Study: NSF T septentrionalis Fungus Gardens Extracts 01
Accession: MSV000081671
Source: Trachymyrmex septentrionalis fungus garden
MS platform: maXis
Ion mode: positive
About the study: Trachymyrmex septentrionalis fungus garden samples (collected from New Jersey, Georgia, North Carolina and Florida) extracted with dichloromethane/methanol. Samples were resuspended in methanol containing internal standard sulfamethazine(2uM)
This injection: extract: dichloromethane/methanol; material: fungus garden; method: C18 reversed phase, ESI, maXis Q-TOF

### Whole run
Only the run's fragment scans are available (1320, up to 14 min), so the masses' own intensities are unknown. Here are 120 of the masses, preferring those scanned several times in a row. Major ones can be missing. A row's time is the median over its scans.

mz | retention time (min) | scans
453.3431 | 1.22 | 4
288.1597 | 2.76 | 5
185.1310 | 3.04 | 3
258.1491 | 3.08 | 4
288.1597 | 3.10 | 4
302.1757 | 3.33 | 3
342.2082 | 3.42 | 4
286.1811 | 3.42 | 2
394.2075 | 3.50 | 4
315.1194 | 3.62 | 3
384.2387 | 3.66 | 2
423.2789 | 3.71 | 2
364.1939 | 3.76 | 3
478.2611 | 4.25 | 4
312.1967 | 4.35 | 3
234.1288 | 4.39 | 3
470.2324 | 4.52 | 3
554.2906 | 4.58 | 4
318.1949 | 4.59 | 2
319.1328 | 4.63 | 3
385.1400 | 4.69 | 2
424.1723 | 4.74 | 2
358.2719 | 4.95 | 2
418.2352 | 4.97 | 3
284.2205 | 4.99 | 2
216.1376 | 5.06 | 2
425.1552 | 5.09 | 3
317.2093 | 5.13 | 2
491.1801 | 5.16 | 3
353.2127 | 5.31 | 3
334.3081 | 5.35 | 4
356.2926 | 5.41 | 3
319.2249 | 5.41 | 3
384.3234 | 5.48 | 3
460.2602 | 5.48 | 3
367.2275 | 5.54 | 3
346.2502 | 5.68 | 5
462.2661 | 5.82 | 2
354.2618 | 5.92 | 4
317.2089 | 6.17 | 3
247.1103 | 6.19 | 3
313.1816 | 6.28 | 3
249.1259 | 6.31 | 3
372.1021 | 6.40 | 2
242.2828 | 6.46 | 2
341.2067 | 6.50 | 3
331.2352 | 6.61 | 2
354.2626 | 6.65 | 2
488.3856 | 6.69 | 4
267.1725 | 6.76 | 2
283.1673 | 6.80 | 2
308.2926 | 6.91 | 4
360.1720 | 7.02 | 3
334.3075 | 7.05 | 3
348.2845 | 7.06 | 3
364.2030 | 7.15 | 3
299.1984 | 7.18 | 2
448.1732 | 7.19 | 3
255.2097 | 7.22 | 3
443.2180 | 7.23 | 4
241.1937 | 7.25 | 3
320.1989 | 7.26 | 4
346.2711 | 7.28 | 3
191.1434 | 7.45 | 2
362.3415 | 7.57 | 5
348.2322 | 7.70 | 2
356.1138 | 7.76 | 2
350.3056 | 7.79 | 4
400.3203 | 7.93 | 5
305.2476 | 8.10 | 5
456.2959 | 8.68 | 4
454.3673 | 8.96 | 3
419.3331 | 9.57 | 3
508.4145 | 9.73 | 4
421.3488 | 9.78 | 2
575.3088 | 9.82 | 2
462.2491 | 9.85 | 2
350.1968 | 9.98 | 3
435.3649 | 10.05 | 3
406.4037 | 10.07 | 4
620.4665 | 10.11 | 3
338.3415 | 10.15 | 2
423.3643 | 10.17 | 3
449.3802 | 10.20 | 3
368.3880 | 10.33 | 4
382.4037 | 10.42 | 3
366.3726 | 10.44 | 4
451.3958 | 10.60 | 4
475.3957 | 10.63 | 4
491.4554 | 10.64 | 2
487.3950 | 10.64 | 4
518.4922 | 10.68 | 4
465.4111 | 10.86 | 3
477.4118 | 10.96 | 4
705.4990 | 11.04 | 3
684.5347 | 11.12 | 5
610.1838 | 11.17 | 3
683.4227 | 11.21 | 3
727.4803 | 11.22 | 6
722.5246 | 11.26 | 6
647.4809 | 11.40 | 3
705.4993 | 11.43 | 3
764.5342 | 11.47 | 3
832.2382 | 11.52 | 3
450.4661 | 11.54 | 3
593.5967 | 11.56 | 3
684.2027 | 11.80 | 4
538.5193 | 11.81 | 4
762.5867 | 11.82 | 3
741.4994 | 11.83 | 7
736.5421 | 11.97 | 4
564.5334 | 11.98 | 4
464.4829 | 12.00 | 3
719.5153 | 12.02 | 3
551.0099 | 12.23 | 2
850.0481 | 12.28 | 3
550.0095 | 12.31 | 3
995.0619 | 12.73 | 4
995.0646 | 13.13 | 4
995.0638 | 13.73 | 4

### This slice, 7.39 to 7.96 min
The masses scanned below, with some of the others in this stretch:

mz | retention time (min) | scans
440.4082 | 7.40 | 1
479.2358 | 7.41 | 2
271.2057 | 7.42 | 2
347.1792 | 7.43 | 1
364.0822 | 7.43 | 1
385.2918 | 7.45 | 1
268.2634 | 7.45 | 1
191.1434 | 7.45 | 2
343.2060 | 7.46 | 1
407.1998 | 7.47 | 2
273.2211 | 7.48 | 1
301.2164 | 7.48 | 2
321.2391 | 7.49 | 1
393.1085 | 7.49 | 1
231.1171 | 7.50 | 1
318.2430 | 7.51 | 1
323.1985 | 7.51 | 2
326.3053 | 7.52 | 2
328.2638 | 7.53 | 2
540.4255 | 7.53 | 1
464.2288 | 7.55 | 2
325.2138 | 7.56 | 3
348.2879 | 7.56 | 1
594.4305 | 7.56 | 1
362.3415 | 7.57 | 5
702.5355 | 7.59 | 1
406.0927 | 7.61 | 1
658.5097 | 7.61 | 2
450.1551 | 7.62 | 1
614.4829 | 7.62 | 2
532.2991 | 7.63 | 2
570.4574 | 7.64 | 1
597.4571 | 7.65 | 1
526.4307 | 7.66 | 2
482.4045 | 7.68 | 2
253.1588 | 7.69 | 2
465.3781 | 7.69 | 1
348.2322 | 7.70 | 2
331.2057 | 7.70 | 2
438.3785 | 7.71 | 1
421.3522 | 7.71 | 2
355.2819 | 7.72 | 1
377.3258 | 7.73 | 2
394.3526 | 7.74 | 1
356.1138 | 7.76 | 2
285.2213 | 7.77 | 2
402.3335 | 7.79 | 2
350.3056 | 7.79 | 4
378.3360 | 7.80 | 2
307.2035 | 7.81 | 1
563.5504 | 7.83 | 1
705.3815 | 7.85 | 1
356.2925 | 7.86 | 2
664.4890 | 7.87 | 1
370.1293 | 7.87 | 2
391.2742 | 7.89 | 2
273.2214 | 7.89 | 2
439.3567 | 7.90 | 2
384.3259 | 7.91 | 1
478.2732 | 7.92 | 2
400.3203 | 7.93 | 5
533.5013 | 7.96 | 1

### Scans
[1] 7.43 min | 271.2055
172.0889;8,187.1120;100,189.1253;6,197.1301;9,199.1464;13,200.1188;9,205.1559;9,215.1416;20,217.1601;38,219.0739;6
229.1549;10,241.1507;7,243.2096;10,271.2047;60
Tentative composition C19H27O+.
Peaks:
m/z 271.2047 precursor
m/z 243.2096 C18H27+ loss of CO
m/z 187.1120 C13H15O+ loss of C6H12

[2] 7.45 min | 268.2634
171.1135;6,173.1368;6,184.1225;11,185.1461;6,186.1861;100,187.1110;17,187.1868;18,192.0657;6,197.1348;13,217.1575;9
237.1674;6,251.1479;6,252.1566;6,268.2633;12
Tentative composition C17H34NO+. This scan alone may not settle the call.

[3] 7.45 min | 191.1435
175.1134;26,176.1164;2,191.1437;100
Tentative composition C13H19O+. This scan alone may not settle the call.

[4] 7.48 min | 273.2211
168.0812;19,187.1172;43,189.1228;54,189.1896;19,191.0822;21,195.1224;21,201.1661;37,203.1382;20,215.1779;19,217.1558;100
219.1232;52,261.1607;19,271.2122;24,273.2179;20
Composition C19H29O+; not identified further. This scan alone may not settle the call. Much of the strong signal is not assigned to this ion.

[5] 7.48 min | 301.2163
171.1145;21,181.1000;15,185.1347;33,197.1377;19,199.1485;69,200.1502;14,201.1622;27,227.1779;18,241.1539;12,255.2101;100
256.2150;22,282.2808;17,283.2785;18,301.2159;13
Composition C20H29O2+; not identified further.

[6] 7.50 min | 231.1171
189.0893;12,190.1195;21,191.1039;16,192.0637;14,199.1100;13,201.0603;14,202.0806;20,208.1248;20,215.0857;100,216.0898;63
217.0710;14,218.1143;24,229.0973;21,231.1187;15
Composition C18H15+; not identified further. This scan alone may not settle the call. Much of the strong signal is not assigned to this ion.

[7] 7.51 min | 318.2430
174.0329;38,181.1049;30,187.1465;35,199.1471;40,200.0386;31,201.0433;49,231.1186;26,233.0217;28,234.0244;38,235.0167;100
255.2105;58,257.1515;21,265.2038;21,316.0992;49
Tentative composition C20H32NO2+. Much of the strong signal is not assigned to this ion.

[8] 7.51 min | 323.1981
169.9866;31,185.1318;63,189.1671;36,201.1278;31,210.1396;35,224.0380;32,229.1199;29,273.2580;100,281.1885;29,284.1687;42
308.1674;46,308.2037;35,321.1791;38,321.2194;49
Composition C20H28NaO2+; not identified further. This ion alone may not settle the call. Much of the strong signal is not assigned to this ion.

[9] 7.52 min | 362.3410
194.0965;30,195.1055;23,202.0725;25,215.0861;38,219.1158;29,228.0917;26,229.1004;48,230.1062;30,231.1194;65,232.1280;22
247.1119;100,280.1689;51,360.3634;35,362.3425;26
Composition C24H44NO+; not identified further. This scan alone may not settle the call. Much of the strong signal is not assigned to this ion.

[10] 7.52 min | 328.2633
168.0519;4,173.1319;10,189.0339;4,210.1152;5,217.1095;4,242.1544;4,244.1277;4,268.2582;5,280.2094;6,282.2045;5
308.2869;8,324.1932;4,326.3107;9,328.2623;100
Tentative composition C22H34NO+.

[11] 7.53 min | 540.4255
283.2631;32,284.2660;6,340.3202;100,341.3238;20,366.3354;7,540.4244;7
Likely formula C31H57NO6 ([M+H]+, ion C31H58NO6+). Class: Fatty Acyls.
Possible structures for C31H57NO6 [M+H]+ (probability):
CCCCCCCCCCCCCCCC(=O)OCCN1C(C)(C)CC(OC(=O)CCC(=O)O)CC1(C)C (in silico) (0.23)
something else (0.77)
Peaks:
m/z 540.4244 precursor
m/z 366.3354 C23H44NO2+
m/z 340.3202 C21H42NO2+
m/z 283.2631 C18H35O2+

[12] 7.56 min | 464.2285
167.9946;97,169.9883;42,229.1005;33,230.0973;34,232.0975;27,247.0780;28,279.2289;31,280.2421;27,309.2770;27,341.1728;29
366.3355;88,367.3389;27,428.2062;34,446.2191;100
Tentative composition C24H34NO8+. This scan alone may not settle the call. Much of the strong signal is not assigned to this ion.

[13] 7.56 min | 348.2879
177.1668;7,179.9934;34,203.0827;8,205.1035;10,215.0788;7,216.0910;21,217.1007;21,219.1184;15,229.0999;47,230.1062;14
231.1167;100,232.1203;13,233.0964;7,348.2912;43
Tentative composition C22H38NO2+. This scan alone may not settle the call. Much of the strong signal is not assigned to this ion.

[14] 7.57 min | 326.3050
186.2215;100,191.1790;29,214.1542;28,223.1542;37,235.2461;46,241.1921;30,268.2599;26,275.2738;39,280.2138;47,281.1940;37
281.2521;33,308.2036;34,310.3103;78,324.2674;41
Composition C20H40NO2+; not identified further.

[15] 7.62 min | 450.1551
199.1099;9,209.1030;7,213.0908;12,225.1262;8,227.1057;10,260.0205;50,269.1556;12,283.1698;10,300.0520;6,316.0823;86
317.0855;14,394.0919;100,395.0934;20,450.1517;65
Losses from the precursor: C4H8 to 394.0919. Candidate ion formulas, none certain: C20H29NNaO7S+ 0.19.

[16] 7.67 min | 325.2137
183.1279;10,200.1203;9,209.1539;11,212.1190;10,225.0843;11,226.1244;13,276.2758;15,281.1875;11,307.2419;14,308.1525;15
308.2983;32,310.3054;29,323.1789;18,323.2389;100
Tentative composition C20H30NaO2+. This ion alone may not settle the call. Much of the strong signal is not assigned to this ion.

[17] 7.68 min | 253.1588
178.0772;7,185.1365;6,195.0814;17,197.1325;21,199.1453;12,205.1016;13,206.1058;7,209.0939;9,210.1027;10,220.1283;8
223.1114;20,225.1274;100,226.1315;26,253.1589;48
Tentative composition C18H21O+. This scan alone may not settle the call.
Peaks:
m/z 253.1589 precursor
m/z 225.1274 C16H17O+ loss of C2H4
m/z 223.1114 C16H15O+ loss of C2H6
m/z 205.1016 C16H13+
m/z 197.1325 C15H17+ loss of C3H4O

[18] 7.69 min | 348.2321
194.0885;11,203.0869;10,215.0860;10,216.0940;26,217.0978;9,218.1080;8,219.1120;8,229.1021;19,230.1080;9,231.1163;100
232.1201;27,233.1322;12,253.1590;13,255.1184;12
Tentative composition C24H30NO+.
Possible structures for C24H29NO [M+H]+ (probability):
Dexclamol, CC(C)C1(O)CCN2CC3c4ccccc4CCc4cccc(c43)C2C1 (0.13)
something else (0.87)
Peaks:
m/z 253.1590 C18H21O+ loss of C6H9N
m/z 233.1322 C18H17+
m/z 231.1163 C18H15+
m/z 216.0940 C17H12+•

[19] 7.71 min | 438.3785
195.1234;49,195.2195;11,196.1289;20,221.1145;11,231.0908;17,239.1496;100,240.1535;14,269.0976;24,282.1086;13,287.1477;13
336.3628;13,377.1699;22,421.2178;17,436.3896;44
Tentative composition C23H52NO6+. Much of the strong signal is not assigned to this ion.

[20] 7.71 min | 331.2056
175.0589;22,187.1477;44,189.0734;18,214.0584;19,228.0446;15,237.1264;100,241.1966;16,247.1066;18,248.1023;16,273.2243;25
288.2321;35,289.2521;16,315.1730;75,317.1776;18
Tentative composition C24H27O+. This ion alone may not settle the call.

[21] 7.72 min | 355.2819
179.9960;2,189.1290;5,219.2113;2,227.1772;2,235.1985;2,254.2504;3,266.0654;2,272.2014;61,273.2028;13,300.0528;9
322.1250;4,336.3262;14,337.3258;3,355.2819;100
Tentative composition C21H39O4+. This scan alone may not settle the call.

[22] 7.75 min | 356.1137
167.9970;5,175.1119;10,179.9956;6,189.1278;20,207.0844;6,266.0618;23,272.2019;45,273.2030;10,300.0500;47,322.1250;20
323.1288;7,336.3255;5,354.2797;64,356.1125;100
Tentative composition C20H22NOS2+. This scan alone may not settle the call.

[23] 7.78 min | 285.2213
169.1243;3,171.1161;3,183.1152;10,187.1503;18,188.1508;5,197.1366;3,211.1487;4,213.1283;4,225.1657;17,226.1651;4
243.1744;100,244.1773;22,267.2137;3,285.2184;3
Tentative composition C20H29O+. This scan alone may not settle the call.
Peaks:
m/z 285.2184 precursor
m/z 243.1744 C17H23O+ loss of C3H6
m/z 211.1487 C16H19+ loss of C4H10O

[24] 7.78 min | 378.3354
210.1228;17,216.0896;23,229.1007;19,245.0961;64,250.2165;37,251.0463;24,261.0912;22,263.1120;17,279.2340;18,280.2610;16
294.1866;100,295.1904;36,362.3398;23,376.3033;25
Tentative composition C24H44NO2+. This scan alone may not settle the call. Much of the strong signal is not assigned to this ion.

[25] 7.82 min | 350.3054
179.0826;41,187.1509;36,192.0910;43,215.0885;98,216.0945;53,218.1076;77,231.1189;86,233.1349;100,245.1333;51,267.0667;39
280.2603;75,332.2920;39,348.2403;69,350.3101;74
Tentative composition C22H40NO2+. Much of the strong signal is not assigned to this ion.

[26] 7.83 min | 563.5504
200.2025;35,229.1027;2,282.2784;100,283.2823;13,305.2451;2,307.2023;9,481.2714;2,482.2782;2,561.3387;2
Tentative composition C36H71N2O2+. This scan alone may not settle the call.
Peaks:
m/z 282.2784 C18H36NO+

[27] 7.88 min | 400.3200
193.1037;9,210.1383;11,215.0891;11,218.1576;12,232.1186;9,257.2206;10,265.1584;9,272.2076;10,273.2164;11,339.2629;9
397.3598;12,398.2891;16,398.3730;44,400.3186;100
Tentative composition C26H42NO2+. This scan alone may not settle the call.

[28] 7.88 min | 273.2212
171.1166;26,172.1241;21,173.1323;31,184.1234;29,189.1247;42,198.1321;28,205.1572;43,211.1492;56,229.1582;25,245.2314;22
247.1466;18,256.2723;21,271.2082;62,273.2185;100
No confident match or formula.

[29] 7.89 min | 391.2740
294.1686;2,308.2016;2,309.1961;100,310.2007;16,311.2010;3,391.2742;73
Tentative composition C26H35N2O+.
Peaks:
m/z 391.2742 precursor
m/z 309.1961 C20H25N2O+ loss of C6H10

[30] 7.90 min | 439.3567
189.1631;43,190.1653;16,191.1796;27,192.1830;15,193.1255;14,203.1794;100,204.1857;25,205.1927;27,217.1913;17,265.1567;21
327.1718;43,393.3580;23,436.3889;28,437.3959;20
Composition C30H47O2+; not identified further. Much of the strong signal is not assigned to this ion.

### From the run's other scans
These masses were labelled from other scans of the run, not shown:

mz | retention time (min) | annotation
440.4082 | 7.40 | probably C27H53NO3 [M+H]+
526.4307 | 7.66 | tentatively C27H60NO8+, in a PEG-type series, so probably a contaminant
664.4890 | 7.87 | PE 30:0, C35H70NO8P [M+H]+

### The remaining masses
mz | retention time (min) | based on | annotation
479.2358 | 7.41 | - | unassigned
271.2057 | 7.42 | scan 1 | tentatively C19H27O+
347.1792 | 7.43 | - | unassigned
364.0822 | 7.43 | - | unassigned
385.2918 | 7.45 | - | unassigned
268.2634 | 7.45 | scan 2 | tentatively C17H34NO+
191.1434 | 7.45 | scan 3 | tentatively C13H19O+
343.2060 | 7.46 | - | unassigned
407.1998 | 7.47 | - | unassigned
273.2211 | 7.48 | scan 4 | probably C19H29O+ (the spectrum may be mixed)
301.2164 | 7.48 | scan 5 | probably C20H29O2+
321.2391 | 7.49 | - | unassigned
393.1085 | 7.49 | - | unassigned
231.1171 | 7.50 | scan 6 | probably C18H15+ (the spectrum may be mixed)
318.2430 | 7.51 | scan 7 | tentatively C20H32NO2+ (the spectrum may be mixed)
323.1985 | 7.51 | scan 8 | probably C20H28NaO2+ (the spectrum may be mixed)
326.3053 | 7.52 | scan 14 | probably C20H40NO2+
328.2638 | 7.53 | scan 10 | tentatively C22H34NO+
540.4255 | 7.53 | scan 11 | probably C31H57NO6 [M+H]+
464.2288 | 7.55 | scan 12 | tentatively C24H34NO8+ (the spectrum may be mixed)
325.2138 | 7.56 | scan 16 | tentatively C20H30NaO2+ (the spectrum may be mixed)
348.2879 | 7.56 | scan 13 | tentatively C22H38NO2+ (the spectrum may be mixed)
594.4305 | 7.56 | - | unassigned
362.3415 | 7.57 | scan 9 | probably C24H44NO+ (the spectrum may be mixed)
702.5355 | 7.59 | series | likely an ethoxylated polymer, one of a series with steps of C2H4O
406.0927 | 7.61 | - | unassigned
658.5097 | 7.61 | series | likely an ethoxylated polymer, one of a series with steps of C2H4O
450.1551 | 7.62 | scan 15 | unassigned
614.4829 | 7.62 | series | likely an ethoxylated polymer, one of a series with steps of C2H4O
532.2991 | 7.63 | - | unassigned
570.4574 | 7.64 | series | likely an ethoxylated polymer, one of a series with steps of C2H4O
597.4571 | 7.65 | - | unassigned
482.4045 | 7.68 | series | likely an ethoxylated polymer, one of a series with steps of C2H4O
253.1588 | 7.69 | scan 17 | tentatively C18H21O+
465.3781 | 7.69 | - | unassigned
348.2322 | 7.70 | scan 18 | tentatively C24H30NO+
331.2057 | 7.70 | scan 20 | tentatively C24H27O+
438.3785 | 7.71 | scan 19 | tentatively C23H52NO6+ (the spectrum may be mixed), in a PEG-type series, so probably a contaminant
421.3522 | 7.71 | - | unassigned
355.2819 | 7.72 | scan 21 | tentatively C21H39O4+
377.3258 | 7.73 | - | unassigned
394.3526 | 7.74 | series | likely an ethoxylated polymer, one of a series with steps of C2H4O
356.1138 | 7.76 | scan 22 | tentatively C20H22NOS2+
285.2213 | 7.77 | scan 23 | tentatively C20H29O+
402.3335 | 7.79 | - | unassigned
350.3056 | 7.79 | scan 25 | tentatively C22H40NO2+ (the spectrum may be mixed)
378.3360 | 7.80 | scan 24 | tentatively C24H44NO2+ (the spectrum may be mixed)
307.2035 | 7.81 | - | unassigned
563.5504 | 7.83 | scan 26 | tentatively C36H71N2O2+
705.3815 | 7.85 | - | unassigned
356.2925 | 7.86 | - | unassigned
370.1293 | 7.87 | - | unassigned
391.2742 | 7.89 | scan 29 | tentatively C26H35N2O+
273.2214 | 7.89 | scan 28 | unassigned
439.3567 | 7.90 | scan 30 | probably C30H47O2+ (the spectrum may be mixed)
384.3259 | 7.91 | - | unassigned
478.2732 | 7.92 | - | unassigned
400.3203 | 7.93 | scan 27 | tentatively C26H42NO2+
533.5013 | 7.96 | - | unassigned